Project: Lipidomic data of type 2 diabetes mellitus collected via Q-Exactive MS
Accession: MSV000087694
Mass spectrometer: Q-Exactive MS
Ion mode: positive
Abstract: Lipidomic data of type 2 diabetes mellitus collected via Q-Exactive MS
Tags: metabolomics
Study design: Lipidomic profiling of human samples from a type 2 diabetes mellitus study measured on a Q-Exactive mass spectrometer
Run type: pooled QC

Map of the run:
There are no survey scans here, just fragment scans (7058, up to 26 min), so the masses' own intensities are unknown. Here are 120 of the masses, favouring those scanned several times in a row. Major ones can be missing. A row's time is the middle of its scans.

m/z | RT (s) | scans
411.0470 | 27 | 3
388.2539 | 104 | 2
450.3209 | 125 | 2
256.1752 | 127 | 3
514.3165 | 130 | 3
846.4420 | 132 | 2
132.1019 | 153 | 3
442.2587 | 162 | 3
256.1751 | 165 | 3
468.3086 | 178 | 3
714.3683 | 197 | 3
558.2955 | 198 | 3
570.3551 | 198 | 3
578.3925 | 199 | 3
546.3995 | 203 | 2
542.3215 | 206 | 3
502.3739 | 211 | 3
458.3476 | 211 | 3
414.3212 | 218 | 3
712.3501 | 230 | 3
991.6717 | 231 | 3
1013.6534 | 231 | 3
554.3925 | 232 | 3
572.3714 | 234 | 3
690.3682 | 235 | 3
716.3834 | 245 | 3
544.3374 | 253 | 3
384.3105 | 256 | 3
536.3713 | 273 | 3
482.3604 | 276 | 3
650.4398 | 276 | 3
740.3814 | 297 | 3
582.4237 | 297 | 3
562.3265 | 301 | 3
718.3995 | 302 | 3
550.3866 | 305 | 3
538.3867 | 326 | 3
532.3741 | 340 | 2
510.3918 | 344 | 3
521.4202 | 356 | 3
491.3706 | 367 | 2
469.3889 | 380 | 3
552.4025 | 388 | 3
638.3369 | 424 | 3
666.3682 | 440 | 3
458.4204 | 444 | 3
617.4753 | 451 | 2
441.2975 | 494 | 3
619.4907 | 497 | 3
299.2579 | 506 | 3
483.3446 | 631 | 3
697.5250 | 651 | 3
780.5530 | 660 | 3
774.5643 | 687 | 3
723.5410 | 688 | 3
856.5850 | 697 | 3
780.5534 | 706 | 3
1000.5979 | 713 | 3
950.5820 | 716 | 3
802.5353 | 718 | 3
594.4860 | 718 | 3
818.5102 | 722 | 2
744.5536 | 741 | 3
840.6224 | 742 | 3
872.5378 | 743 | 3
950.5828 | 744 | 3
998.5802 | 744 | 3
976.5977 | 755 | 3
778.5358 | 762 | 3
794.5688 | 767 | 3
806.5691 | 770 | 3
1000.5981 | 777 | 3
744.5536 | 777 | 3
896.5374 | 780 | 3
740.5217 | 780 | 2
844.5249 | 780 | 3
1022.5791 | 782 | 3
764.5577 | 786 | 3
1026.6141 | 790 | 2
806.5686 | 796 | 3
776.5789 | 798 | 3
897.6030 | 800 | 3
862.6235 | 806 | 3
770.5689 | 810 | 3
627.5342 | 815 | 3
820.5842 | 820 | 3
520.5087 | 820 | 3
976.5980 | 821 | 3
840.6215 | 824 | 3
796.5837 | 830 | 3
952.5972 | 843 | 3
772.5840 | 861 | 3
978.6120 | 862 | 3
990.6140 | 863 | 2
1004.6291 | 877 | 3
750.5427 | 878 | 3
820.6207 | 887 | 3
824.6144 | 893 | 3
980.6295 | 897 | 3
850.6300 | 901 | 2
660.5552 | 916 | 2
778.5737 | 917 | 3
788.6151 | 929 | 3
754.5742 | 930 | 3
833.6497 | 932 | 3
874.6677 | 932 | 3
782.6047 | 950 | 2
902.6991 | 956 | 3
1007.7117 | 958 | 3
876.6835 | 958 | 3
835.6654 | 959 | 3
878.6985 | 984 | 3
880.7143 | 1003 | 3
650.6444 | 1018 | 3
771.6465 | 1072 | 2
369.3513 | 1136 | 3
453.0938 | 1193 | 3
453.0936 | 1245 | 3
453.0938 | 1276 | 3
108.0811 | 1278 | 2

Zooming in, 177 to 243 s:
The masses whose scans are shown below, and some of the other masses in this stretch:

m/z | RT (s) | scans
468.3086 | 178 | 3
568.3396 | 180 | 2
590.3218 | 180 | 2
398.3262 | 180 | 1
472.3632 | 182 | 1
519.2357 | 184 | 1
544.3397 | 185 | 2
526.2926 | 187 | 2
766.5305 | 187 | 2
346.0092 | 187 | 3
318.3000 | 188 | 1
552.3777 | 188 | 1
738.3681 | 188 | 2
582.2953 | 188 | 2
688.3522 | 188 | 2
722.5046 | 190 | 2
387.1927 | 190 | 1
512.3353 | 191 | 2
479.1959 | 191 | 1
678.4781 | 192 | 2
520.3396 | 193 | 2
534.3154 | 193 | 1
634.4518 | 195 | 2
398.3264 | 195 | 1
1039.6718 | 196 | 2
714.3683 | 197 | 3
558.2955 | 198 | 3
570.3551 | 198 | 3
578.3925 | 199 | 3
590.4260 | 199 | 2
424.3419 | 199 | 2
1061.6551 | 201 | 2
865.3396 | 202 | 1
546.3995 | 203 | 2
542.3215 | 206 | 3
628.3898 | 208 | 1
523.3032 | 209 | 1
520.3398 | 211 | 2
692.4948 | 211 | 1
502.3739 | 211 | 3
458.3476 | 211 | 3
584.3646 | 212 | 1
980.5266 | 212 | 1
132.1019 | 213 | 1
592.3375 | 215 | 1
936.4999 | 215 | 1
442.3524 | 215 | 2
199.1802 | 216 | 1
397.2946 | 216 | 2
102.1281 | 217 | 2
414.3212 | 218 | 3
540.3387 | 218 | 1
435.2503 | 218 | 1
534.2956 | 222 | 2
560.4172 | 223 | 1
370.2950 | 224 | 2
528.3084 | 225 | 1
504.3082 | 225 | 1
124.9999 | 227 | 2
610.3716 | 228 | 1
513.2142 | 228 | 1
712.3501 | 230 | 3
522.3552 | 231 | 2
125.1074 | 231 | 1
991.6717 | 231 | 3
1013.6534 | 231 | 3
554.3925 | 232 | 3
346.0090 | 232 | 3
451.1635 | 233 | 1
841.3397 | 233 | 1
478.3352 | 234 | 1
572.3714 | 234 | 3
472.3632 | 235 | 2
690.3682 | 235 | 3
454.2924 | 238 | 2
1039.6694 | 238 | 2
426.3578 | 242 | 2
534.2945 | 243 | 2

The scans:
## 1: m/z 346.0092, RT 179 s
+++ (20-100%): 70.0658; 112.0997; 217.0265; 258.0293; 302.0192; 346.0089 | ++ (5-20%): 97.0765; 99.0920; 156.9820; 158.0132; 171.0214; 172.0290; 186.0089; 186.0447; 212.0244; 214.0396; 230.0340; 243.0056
Precursor loses CO2 to 302.0192. Small ions: 99.0920 C5H11N2+, 97.0765 C5H9N2+, 70.0658 C4H8N+. Often a marker: 70.0658 (proline immonium); isomers are possible. Formula: undetermined. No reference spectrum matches.

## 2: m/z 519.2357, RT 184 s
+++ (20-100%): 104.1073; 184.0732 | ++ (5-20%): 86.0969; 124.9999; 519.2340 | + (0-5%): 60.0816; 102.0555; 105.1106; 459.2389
Small ions: 104.1073 C5H14NO+, 86.0969 C5H12N+. Often a marker: 104.1073 (choline); isomers are possible. Formula: undetermined. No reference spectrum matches.

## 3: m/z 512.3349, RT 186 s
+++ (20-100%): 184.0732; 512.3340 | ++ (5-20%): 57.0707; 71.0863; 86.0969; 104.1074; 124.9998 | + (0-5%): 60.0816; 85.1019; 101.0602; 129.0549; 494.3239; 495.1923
The ion is C24H51NO8P+. Likely class: Glycerophospholipids.
Peak formulas, by exact mass: 57.0707 = C4H9+; 60.0816 = C3H10N+; 71.0863 = C5H11+; 85.1019 = C6H13+; 86.0969 = C5H12N+; 104.1074 = C5H14NO+; 124.9998 = C2H6O4P+; 184.0732 = C5H15NO4P+; 512.3340 = precursor

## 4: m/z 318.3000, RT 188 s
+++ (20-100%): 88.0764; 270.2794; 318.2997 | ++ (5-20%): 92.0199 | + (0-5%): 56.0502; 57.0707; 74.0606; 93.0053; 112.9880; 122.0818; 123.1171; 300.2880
The ion is C18H40NO3+.
Candidates for C18H39NO3 [M+H]+, with the chance of each: 27% N,N-bis(2-hydroxyethyl)tetradecan-1-amine oxide, CCCCCCCCCCCCCC[N+]([O-])(CCO)CCO; 73% not listed
Peak formulas, by exact mass: 56.0502 = C3H6N+; 57.0707 = C4H9+; 74.0606 = C3H8NO+; 88.0764 = C4H10NO+; 122.0818 = C4H12NO3+; 123.1171 = C9H15+; 270.2794 = C17H36NO+; 318.2997 = precursor

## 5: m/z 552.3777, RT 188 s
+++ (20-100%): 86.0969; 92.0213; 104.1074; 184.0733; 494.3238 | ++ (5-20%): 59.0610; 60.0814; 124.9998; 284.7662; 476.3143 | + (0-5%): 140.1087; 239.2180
Small ions: 104.1074 C5H14NO+, 86.0969 C5H12N+, 60.0814 C3H10N+, 59.0610 C2H7N2+. Often a marker: 104.1074 (choline); isomers are possible. Formula: undetermined. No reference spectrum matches.

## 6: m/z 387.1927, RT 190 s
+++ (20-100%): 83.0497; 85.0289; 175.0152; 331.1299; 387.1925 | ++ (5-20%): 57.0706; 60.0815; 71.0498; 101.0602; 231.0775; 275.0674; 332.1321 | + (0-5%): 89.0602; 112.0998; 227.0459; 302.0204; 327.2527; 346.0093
Ion formula probably C21H27N2O5+.
Peak formulas, by exact mass: 57.0706 = C4H9+; 60.0815 = C3H10N+; 71.0498 = C4H7O+; 83.0497 = C5H7O+; 85.0289 = C4H5O2+; 101.0602 = C5H9O2+; 227.0459 = C12H7N2O3+; 231.0775 = C12H11N2O3+; 275.0674 = C13H11N2O5+; 331.1299 = C17H19N2O5+; 387.1925 = precursor

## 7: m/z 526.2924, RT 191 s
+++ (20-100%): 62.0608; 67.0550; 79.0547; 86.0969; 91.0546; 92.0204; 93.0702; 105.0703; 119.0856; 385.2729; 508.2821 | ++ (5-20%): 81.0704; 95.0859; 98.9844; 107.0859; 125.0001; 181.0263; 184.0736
The ion is C27H45NO7P+. Likely class: Glycerophospholipids.
Peak formulas, by exact mass: 62.0608 = C2H8NO+; 67.0550 = C5H7+; 79.0547 = C6H7+; 81.0704 = C6H9+; 86.0969 = C5H12N+; 91.0546 = C7H7+; 93.0702 = C7H9+; 95.0859 = C7H11+; 98.9844 = H4O4P+; 105.0703 = C8H9+; 107.0859 = C8H11+; 119.0856 = C9H11+; 125.0001 = C2H6O4P+; 181.0263 = C5H10O5P+; 184.0736 = C5H15NO4P+; 508.2821 = C27H43NO6P+

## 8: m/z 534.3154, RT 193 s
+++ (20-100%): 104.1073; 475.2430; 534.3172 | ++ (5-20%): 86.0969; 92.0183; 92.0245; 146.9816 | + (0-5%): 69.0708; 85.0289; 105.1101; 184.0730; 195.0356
A weak lead: LPC 16:0;O, C24H50NO8P, [M+Na]+.
Peak formulas, by exact mass: 86.0969 = C5H12N+; 104.1073 = C5H14NO+; 146.9816 = C2H5NaO4P+; 475.2430 = C21H41NaO8P+; 534.3172 = precursor

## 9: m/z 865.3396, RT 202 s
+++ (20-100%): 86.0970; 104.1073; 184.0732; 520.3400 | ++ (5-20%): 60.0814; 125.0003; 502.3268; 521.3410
Small ions: 104.1073 C5H14NO+, 86.0970 C5H12N+, 60.0814 C3H10N+. Often a marker: 104.1073 (choline); isomers are possible. Formula: undetermined. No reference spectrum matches.

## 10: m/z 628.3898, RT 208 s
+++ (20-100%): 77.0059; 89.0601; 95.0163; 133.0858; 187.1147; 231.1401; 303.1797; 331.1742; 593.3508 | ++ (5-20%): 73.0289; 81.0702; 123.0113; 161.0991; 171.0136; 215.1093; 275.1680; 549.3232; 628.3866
Small ions: 133.0858 C6H13O3+, 89.0601 C4H9O2+, 81.0702 C6H9+, 73.0289 C3H5O2+. Often a marker: 133.0858 (polyethylene glycol unit), 89.0601 (polyethylene glycol unit); isomers are possible. Formula: undetermined. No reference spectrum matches.

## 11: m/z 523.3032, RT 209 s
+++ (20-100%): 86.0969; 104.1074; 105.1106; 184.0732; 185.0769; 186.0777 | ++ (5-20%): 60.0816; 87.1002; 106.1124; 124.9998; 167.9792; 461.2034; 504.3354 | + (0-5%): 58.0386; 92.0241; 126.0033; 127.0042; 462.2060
Small ions: 104.1074 C5H14NO+, 86.0969 C5H12N+. Often a marker: 104.1074 (choline); isomers are possible. Formula: undetermined. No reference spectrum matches.

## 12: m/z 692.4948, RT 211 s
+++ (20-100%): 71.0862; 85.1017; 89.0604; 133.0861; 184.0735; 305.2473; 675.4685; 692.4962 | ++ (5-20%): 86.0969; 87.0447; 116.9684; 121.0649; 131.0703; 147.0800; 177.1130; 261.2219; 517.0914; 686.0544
Small ions: 133.0861 C6H13O3+, 131.0703 C6H11O3+, 121.0649 C8H9O+, 89.0604 C4H9O2+, 87.0447 C4H7O2+, 86.0969 C5H12N+, 85.1017 C6H13+, 71.0862 C5H11+. Often a marker: 133.0861 (polyethylene glycol unit), 89.0604 (polyethylene glycol unit); isomers are possible. Formula: undetermined. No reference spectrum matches.

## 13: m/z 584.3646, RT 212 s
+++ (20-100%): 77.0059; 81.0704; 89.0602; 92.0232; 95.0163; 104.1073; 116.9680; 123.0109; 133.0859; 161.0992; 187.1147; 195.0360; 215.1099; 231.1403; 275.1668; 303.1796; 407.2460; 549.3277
Small ions: 133.0859 C6H13O3+, 104.1073 C5H14NO+, 89.0602 C4H9O2+, 81.0704 C6H9+. Often a marker: 133.0859 (polyethylene glycol unit), 104.1073 (choline), 89.0602 (polyethylene glycol unit); isomers are possible. Formula: undetermined. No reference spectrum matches.

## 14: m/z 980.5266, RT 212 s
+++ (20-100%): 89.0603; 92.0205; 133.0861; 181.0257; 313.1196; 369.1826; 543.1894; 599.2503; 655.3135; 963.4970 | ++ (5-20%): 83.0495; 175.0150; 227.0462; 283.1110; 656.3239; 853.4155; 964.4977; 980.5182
Small ions: 133.0861 C6H13O3+, 89.0603 C4H9O2+, 83.0495 C5H7O+. Often a marker: 133.0861 (polyethylene glycol unit), 89.0603 (polyethylene glycol unit); isomers are possible. Formula: undetermined. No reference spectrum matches.

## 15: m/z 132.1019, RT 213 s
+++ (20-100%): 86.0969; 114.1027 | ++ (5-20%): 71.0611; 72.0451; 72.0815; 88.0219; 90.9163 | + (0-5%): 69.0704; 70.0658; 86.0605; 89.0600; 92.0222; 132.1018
Tentatively Leucine, CC(C)CC(N)C(=O)O or a related isomer (C6H13NO2, [M+H]+). Likely class: Carboxylic acids and derivatives.
Candidates for C6H13NO2 [M+H]+, with the chance of each: 26% Leucine, CC(C)CC(N)C(=O)O; 9% Isoleucine, CCC(C)C(N)C(=O)O; 65% not listed
Peak formulas, by exact mass: 69.0704 = C5H9+; 72.0451 = C3H6NO+; 72.0815 = C4H10N+; 86.0969 = C5H12N+; 132.1018 = precursor

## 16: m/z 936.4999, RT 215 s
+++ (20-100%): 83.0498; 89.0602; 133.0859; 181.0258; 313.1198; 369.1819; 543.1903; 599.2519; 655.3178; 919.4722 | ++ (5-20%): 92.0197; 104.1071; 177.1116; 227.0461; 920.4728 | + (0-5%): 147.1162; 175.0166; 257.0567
Small ions: 133.0859 C6H13O3+, 104.1071 C5H14NO+, 89.0602 C4H9O2+, 83.0498 C5H7O+. Often a marker: 133.0859 (polyethylene glycol unit), 89.0602 (polyethylene glycol unit); isomers are possible. Formula: undetermined. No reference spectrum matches.

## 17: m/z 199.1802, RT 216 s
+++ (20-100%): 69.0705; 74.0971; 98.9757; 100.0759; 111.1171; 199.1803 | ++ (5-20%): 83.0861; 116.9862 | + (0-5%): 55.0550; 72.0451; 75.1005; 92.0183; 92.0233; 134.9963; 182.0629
Likely formula C11H22N2O ([M+H]+, ion C11H23N2O+).
Candidates for C11H22N2O [M+H]+, with the chance of each: 18% 3-cyclohexyl-1,1-diethylurea, CCN(CC)C(=O)NC1CCCCC1; 82% not listed
Peak formulas, by exact mass: 69.0705 = C5H9+; 74.0971 = C4H12N+; 83.0861 = C6H11+; 100.0759 = C5H10NO+; 111.1171 = C8H15+; 199.1803 = precursor

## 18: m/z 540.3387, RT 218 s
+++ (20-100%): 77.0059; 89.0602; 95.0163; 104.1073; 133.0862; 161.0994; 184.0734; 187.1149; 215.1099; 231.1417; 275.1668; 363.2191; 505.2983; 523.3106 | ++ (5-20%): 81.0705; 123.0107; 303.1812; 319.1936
Small ions: 133.0862 C6H13O3+, 104.1073 C5H14NO+, 89.0602 C4H9O2+, 81.0705 C6H9+. Often a marker: 133.0862 (polyethylene glycol unit), 104.1073 (choline), 89.0602 (polyethylene glycol unit); isomers are possible. Formula: undetermined. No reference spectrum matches.

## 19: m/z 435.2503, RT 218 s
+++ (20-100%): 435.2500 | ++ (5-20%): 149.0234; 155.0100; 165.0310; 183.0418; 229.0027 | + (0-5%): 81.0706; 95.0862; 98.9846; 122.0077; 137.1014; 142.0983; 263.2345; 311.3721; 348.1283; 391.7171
Likely formula C23H40O5 ([M+K]+, ion C23H40KO5+). This ion alone may not settle the call.
Peak formulas, by exact mass: 81.0706 = C6H9+; 95.0862 = C7H11+; 98.9846 = C2H4KO2+; 149.0234 = C8H5O3+; 155.0100 = C5H8KO3+; 165.0310 = C7H10KO2+; 183.0418 = C7H12KO3+; 435.2500 = precursor

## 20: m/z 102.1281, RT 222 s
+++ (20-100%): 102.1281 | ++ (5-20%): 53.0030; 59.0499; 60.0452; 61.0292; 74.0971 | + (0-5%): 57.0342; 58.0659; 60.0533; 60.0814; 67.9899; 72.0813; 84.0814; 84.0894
Ion formula probably C6H16N+. Possibly formed in the source.

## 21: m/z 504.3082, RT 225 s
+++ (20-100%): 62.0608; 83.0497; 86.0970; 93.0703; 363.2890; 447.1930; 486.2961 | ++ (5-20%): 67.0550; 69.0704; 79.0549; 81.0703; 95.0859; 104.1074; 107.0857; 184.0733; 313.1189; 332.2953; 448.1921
The ion is C25H47NO7P+. Likely class: Glycerophospholipids.
Peak formulas, by exact mass: 62.0608 = C2H8NO+; 67.0550 = C5H7+; 69.0704 = C5H9+; 79.0549 = C6H7+; 81.0703 = C6H9+; 83.0497 = C5H7O+; 86.0970 = C5H12N+; 93.0703 = C7H9+; 95.0859 = C7H11+; 104.1074 = C5H14NO+; 107.0857 = C8H11+; 184.0733 = C5H15NO4P+; 332.2953 = C22H38NO+

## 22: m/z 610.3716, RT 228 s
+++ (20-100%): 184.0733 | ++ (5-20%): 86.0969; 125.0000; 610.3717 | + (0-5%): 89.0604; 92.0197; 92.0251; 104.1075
A weak lead: PC 21:1;O2, C29H56NO10P, [M+H]+.
Peak formulas, by exact mass: 86.0969 = C5H12N+; 125.0000 = C2H6O4P+; 184.0733 = C5H15NO4P+; 610.3717 = precursor

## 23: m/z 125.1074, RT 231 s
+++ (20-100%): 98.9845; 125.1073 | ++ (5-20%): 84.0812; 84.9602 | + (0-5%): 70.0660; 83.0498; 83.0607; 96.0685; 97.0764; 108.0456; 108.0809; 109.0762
Ion formula probably C7H13N2+.

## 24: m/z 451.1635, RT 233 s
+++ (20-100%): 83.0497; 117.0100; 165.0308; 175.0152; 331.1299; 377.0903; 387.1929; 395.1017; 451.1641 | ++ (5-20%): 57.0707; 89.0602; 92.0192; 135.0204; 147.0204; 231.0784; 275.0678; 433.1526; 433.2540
Ion formula probably C19H33O8P2+.
Peak formulas, by exact mass: 57.0707 = C4H9+; 83.0497 = C5H7O+; 89.0602 = C4H9O2+; 135.0204 = C4H8O3P+; 147.0204 = C5H8O3P+; 165.0308 = C5H10O4P+; 175.0152 = C6H8O4P+; 231.0784 = C10H16O4P+; 451.1641 = precursor

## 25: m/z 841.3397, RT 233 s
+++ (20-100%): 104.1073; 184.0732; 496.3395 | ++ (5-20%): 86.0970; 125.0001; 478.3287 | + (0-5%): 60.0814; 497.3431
Small ions: 104.1073 C5H14NO+, 86.0970 C5H12N+. Often a marker: 104.1073 (choline); isomers are possible. Formula: undetermined. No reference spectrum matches.

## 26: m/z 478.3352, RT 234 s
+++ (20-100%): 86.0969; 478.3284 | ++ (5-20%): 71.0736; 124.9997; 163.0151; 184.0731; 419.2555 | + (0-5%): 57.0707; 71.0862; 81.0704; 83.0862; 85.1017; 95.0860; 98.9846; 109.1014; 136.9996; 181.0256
Small ions: 86.0969 C5H12N+, 71.0862 C5H11+. Formula: undetermined. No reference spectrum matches.

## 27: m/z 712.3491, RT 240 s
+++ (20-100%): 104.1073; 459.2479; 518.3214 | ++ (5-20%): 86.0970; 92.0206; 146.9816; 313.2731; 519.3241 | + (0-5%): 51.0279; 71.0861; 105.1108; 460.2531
Small ions: 104.1073 C5H14NO+, 86.0970 C5H12N+. Often a marker: 104.1073 (choline); isomers are possible. Formula: undetermined. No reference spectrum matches.

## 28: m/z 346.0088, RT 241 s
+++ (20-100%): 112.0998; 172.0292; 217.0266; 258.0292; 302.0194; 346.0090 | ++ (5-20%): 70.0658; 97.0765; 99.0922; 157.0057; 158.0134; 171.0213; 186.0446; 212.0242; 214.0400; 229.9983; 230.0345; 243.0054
Precursor loses CO2 to 302.0194. Small ions: 99.0922 C5H11N2+, 97.0765 C5H9N2+. Formula: undetermined. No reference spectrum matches.

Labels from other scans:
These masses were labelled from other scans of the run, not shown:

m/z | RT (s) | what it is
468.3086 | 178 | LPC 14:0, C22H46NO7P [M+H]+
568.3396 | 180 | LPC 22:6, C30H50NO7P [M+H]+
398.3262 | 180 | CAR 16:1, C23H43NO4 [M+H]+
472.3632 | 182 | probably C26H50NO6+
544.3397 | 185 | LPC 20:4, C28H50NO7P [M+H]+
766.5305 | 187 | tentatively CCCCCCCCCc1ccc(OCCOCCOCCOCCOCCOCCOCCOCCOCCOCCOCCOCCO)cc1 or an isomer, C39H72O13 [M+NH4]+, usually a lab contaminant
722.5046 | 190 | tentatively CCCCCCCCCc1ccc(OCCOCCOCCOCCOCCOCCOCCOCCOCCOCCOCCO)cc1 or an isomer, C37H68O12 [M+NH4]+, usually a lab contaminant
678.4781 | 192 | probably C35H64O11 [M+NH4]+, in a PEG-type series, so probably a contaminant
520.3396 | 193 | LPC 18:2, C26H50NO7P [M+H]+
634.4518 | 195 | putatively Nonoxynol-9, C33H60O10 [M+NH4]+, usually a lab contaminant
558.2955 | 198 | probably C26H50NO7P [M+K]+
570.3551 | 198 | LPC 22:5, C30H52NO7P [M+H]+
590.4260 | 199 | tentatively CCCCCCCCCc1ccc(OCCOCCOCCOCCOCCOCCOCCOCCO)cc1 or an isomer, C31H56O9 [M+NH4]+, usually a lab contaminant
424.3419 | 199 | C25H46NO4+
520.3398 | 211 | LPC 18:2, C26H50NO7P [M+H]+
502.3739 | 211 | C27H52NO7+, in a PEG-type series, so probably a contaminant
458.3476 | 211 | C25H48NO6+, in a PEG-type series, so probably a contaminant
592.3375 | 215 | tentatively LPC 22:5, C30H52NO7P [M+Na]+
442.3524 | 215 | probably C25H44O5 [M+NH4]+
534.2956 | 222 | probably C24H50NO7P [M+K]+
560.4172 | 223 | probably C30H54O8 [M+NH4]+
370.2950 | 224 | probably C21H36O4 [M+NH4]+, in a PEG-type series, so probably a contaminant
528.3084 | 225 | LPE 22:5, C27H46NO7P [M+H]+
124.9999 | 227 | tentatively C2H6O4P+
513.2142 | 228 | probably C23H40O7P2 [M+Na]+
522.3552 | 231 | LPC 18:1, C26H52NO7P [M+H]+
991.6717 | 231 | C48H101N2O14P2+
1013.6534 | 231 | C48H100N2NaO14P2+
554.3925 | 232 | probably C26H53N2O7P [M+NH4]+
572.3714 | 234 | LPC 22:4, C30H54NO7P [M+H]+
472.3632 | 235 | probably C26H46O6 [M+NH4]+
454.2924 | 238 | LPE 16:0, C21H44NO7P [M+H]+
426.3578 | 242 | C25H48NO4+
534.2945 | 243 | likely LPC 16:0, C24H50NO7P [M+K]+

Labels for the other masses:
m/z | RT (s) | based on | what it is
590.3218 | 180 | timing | probably [M+Na]+ of the molecule that gives 568.3396 (LPC 22:6)
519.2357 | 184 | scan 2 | not assigned
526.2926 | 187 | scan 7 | C27H45NO7P+
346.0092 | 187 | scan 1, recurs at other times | not assigned (perhaps background, or a peak's tail)
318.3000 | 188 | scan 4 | C18H40NO3+
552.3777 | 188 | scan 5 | not assigned
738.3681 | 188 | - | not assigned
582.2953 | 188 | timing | probably [M+K]+ of the molecule that gives 544.3397 (LPC 20:4)
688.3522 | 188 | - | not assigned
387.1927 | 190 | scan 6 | tentatively C21H27N2O5+
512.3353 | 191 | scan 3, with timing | probably [M+H]+ of the molecule that gives 534.3154 (tentatively LPC 16:0;O)
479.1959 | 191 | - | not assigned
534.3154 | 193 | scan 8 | tentatively LPC 16:0;O, C24H50NO8P [M+Na]+
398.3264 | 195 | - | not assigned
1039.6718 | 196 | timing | probably [2M+H]+ of the molecule that gives 520.3396 (LPC 18:2)
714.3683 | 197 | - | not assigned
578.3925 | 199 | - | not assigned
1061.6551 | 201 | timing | probably [2M+Na]+ of the molecule that gives 558.2955 (C26H50NO7P)
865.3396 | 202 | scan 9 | not assigned
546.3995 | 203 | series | probably an ethoxylated polymer, one of a series 44.026 Da apart in neutral mass
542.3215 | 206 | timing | probably [M+Na]+ of the molecule that gives 520.3398 (LPC 18:2)
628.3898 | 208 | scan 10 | not assigned
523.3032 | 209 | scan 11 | not assigned
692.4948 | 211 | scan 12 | not assigned
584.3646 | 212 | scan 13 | not assigned
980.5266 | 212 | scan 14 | not assigned
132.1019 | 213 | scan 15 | tentatively Leucine or an isomer, C6H13NO2 [M+H]+
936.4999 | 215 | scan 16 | not assigned
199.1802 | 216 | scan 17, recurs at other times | probably C11H22N2O [M+H]+ (perhaps background, or a peak's tail)
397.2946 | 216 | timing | probably [M+H]+ of the molecule that gives 435.2503 (C23H40O5)
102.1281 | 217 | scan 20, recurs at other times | tentatively C6H16N+ (perhaps background, or a peak's tail)
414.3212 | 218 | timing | probably [M+NH4]+ of the molecule that gives 435.2503 (C23H40O5)
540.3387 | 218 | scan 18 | not assigned
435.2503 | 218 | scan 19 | probably C23H40O5 [M+K]+
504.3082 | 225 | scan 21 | C25H47NO7P+
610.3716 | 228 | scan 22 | tentatively PC 21:1;O2, C29H56NO10P [M+H]+
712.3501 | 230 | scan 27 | not assigned
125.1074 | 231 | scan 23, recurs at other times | tentatively C7H13N2+ (perhaps background, or a peak's tail)
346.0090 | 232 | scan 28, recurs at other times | not assigned (perhaps background, or a peak's tail)
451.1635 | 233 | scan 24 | tentatively C19H33O8P2+
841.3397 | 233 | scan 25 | not assigned
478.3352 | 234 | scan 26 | not assigned
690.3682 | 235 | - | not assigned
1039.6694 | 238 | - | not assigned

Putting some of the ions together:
- At 180 s, 2 masses probably come from one molecule, LPC 22:6 (C30H50NO7P): 568.3396 [M+H]+ and 590.3218 [M+Na]+.
- At 185 s, 2 masses probably come from one molecule, LPC 20:4 (C28H50NO7P): 544.3397 [M+H]+ and 582.2953 [M+K]+.
- At 193 s, 2 masses probably come from one molecule, LPC 18:2 (C26H50NO7P): 520.3396 [M+H]+ and 1039.6718 [2M+H]+.
- At 193 s, 2 masses probably come from one molecule, tentatively LPC 16:0;O (C24H50NO8P): 534.3154 [M+Na]+ and 512.3353 [M+H]+.
- At 198 s, 2 masses probably come from one molecule, C26H50NO7P: 558.2955 [M+K]+ and 1061.6551 [2M+Na]+.
- At 211 s, 2 masses probably come from one molecule, LPC 18:2 (C26H50NO7P): 520.3398 [M+H]+ and 542.3215 [M+Na]+.
- At 218 s, 3 masses probably come from one molecule, C23H40O5: 435.2503 [M+K]+, 397.2946 [M+H]+ and 414.3212 [M+NH4]+.